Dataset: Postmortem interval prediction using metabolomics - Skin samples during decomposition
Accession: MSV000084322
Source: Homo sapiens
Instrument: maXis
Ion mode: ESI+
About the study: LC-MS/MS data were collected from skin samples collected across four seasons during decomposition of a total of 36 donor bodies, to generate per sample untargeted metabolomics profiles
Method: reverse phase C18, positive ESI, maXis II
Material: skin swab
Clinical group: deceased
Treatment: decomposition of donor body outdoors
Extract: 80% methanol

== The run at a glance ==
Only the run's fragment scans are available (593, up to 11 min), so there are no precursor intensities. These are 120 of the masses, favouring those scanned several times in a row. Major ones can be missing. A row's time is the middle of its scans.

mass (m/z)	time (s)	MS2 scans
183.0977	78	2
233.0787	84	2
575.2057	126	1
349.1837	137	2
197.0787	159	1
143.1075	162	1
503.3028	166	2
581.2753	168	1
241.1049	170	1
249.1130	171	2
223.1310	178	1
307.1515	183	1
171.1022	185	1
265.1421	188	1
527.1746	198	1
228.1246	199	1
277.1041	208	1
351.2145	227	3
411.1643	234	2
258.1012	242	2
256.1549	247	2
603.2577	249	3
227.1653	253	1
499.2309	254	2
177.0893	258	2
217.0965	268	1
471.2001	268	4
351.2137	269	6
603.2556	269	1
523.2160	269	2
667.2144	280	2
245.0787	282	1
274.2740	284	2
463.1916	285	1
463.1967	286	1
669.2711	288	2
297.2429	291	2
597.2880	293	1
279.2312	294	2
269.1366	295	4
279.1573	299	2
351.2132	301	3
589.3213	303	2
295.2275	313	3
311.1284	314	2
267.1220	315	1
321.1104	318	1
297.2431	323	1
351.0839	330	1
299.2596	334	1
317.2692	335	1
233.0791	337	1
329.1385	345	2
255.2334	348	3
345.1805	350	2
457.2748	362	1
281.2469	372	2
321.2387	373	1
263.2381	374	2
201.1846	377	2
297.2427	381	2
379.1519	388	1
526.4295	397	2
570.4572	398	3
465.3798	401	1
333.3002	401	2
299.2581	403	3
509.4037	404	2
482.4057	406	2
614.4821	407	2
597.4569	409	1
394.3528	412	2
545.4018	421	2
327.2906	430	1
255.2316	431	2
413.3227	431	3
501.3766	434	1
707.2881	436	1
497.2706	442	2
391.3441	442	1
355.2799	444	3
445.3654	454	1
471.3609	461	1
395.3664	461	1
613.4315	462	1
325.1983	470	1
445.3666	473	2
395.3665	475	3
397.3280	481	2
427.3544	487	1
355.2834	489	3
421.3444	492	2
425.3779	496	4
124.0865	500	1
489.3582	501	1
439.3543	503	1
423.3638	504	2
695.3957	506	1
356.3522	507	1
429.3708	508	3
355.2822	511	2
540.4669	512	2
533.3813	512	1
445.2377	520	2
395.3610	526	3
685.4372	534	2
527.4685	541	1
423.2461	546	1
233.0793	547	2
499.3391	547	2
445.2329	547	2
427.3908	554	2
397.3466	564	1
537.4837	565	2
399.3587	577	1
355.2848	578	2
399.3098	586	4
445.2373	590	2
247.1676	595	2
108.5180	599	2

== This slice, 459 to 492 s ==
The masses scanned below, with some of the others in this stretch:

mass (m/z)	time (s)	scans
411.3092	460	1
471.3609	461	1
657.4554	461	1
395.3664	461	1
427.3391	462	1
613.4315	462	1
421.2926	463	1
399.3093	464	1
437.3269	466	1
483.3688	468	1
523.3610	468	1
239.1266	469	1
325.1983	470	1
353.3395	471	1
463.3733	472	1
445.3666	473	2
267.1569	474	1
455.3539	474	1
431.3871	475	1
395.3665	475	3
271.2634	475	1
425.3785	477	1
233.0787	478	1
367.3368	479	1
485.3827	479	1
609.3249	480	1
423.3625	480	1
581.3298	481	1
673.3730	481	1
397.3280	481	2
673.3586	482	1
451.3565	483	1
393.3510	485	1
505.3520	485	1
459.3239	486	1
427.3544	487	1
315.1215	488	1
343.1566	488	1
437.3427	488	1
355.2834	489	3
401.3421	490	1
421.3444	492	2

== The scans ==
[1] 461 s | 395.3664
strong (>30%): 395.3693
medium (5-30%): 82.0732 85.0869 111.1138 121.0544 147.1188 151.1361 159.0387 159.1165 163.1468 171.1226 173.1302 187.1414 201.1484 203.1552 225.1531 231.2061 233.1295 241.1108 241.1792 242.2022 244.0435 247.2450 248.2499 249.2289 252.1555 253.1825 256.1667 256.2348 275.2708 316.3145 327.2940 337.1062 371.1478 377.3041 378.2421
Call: Tentative formulas, best first: C24H47N2O2+ 0.09. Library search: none.

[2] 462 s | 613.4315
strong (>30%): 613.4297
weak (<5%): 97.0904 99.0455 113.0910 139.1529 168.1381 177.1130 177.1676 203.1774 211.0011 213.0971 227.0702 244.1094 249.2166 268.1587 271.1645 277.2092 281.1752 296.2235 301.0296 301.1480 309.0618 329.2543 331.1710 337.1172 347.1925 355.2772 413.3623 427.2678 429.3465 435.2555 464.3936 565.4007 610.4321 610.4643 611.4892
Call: Best ion formula, uncertain: C32H62NaO9+. This ion alone may not settle the call.

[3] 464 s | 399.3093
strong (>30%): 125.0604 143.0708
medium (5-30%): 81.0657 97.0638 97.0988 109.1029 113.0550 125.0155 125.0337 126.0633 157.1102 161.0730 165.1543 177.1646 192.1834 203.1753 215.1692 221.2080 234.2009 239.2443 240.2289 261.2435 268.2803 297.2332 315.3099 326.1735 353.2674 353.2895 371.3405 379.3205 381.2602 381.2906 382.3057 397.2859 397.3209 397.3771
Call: Best ion formula, uncertain: C23H43O5+.
Annotated peaks:
97.0638 = C6H9O+
109.1029 = C8H13+
125.0604 = C7H9O2+
143.0708 = C7H11O3+
177.1646 = C13H21+
261.2435 = C15H33O3+
353.2674 = C21H37O4+ (C2H6O lost)

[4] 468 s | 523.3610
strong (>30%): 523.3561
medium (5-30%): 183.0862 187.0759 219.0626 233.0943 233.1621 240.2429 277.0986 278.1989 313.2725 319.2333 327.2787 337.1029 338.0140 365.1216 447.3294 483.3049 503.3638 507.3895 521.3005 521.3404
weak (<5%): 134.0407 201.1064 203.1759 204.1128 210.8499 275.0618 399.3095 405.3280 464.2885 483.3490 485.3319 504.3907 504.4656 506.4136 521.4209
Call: The ion is C28H52NaO7+. This ion alone may not settle the call.

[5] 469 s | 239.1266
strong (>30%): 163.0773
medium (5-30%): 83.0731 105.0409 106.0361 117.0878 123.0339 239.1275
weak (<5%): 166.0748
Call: The ion is C13H19O4+. A better scan would help confirm this. Some main peaks are unassigned, so the spectrum may be mixed.

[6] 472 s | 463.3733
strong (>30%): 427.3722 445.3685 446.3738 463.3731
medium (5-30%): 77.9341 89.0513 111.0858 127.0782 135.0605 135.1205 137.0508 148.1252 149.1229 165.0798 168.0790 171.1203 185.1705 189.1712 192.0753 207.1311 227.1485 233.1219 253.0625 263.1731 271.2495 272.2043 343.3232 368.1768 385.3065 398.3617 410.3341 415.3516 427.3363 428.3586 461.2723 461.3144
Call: Best ion formula, uncertain: C29H51O4+. A better scan would help confirm this. Some main peaks are unassigned, so the spectrum may be mixed.

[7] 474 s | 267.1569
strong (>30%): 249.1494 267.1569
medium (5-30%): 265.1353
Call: Best ion formula, uncertain: C15H23O4+. A better scan would help confirm this.
Annotated peaks:
249.1494 = C15H21O3+ (H2O lost)
267.1569 = precursor

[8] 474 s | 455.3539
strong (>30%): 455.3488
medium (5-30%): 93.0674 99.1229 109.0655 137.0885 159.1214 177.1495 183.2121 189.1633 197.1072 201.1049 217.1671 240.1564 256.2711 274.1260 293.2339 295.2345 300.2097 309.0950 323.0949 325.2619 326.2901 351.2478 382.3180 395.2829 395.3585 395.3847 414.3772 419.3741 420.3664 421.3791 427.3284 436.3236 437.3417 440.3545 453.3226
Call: Best ion formula, uncertain: C30H47O3+. A better scan would help confirm this. Some main peaks are unassigned, so the spectrum may be mixed.

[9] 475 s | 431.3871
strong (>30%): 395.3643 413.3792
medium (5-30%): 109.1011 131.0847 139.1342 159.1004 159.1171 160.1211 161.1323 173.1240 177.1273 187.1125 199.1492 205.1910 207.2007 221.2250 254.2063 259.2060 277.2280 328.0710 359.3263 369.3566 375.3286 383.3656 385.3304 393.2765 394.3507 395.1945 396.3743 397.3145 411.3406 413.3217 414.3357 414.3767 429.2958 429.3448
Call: Best ion formula, uncertain: C29H51O2+.

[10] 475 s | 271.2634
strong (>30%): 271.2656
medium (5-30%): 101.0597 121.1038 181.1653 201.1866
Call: Ion C17H35O2+, likely [M+H]+ of C17H34O2; structure open. Class: Fatty Acyls.
Annotated peaks:
101.0597 = C5H9O2+
201.1866 = C12H25O2+ (C5H10 lost)
271.2656 = precursor

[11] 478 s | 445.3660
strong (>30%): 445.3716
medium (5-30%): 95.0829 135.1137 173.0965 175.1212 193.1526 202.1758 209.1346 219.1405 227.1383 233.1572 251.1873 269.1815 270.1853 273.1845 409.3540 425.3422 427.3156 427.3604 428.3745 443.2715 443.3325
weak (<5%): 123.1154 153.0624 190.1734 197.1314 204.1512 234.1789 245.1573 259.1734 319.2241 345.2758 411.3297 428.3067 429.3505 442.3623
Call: Best ion formula, uncertain: C29H49O3+.

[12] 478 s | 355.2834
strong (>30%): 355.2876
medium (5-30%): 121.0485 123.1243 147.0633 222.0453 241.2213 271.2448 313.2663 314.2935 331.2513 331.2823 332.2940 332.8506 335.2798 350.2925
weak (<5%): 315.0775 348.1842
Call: Best ion formula, uncertain: C21H39O4+. A better scan would help confirm this.

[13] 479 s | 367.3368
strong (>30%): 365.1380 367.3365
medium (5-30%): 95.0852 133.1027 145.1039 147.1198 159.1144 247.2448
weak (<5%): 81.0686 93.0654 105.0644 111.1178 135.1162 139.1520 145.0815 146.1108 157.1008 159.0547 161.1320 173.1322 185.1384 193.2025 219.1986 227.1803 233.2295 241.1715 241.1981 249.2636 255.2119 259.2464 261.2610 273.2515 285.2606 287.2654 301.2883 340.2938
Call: Best ion formula, uncertain: C27H43+. A better scan would help confirm this.

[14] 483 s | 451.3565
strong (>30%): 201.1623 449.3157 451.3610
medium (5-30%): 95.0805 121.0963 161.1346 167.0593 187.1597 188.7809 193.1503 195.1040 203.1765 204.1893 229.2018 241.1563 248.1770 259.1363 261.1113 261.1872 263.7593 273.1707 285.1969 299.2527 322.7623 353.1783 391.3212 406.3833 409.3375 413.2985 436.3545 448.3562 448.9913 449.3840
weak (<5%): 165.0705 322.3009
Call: The ion is C31H47O2+. A better scan would help confirm this. Some main peaks are unassigned, so the spectrum may be mixed.

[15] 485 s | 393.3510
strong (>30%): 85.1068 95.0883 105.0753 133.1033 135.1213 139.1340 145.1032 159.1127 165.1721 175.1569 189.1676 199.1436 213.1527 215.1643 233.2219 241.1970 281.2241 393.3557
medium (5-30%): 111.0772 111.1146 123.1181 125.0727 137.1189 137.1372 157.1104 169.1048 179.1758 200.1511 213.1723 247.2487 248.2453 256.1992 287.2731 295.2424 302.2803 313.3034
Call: Best ion formula, uncertain: C29H45+. A better scan would help confirm this. Some main peaks are unassigned, so the spectrum may be mixed.

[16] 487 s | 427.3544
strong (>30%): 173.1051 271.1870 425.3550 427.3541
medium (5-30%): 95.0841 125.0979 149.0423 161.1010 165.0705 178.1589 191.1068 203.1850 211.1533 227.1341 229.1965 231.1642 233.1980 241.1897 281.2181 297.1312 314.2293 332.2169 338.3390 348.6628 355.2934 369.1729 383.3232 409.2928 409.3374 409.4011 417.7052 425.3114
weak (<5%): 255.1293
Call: Best ion formula, uncertain: C29H47O2+. A better scan would help confirm this. Some main peaks are unassigned, so the spectrum may be mixed.

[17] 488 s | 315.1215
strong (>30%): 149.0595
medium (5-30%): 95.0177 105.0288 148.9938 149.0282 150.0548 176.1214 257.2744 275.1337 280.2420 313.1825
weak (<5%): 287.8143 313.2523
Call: [M+H]+ of C18H18O5; best candidate, uncertain: Diethylene glycol dibenzoate, O=C(OCCOCCOC(=O)c1ccccc1)c1ccccc1.
Possible structures for C18H18O5 [M+H]+ (probability):
Diethylene glycol dibenzoate, O=C(OCCOCCOC(=O)c1ccccc1)c1ccccc1 56%
something else 44%
Annotated peaks:
149.0595 = C9H9O2+

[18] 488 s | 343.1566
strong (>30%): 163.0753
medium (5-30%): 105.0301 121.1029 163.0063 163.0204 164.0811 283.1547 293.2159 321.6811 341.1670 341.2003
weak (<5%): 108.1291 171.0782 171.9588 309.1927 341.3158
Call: Likely Di(propylene glycol) dibenzoate, CC(COCC(C)OC(=O)c1ccccc1)OC(=O)c1ccccc1 (C20H22O5, [M+H]+). A better scan would help confirm this.
Possible structures for C20H22O5 [M+H]+ (probability):
Di(propylene glycol) dibenzoate, CC(COCC(C)OC(=O)c1ccccc1)OC(=O)c1ccccc1 75%
2-(2-benzoyloxypropoxy)propyl benzoate, CC(COC(=O)c1ccccc1)OCC(C)OC(=O)c1ccccc1 3%
something else 22%
Annotated peaks:
121.1029 = C9H13+
163.0753 = C10H11O2+ (*CC(C)OC(=O)c1ccccc1)

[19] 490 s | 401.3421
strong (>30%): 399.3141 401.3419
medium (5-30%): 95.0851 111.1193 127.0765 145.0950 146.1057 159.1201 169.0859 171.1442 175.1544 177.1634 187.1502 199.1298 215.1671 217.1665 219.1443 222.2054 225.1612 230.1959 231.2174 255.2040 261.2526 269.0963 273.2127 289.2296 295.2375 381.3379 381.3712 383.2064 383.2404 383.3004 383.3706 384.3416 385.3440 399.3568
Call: Best ion formula, uncertain: C27H45O2+. A better scan would help confirm this. Some main peaks are unassigned, so the spectrum may be mixed.

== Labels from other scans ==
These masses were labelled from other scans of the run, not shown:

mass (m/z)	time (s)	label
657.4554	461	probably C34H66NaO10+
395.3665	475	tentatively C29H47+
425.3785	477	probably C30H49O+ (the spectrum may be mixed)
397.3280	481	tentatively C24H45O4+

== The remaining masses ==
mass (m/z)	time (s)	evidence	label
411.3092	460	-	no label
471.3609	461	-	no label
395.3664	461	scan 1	no label
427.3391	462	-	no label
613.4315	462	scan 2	tentatively C32H62NaO9+
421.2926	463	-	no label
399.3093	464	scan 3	tentatively C23H43O5+
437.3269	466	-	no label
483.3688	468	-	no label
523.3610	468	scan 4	probably C28H52NaO7+
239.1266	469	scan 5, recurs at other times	probably C13H19O4+ (the spectrum may be mixed) (perhaps background, or a peak's tail)
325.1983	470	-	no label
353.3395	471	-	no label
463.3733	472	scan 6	tentatively C29H51O4+ (the spectrum may be mixed)
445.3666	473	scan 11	tentatively C29H49O3+
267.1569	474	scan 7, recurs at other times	tentatively C15H23O4+ (perhaps background, or a peak's tail)
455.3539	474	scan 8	tentatively C30H47O3+ (the spectrum may be mixed)
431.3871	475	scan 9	tentatively C29H51O2+
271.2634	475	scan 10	probably C17H34O2 [M+H]+
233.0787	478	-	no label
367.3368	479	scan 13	tentatively C27H43+
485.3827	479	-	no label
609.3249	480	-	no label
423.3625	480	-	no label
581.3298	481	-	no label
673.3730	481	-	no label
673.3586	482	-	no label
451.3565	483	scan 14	probably C31H47O2+ (the spectrum may be mixed)
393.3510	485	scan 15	tentatively C29H45+ (the spectrum may be mixed)
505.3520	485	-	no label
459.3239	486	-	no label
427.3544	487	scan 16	tentatively C29H47O2+ (the spectrum may be mixed)
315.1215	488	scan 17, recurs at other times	tentatively Diethylene glycol dibenzoate, C18H18O5 [M+H]+, usually a lab contaminant (perhaps background, or a peak's tail)
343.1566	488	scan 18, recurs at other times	likely Di(propylene glycol) dibenzoate, C20H22O5 [M+H]+, usually a lab contaminant (perhaps background, or a peak's tail)
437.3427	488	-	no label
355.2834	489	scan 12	tentatively C21H39O4+
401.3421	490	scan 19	tentatively C27H45O2+ (the spectrum may be mixed)
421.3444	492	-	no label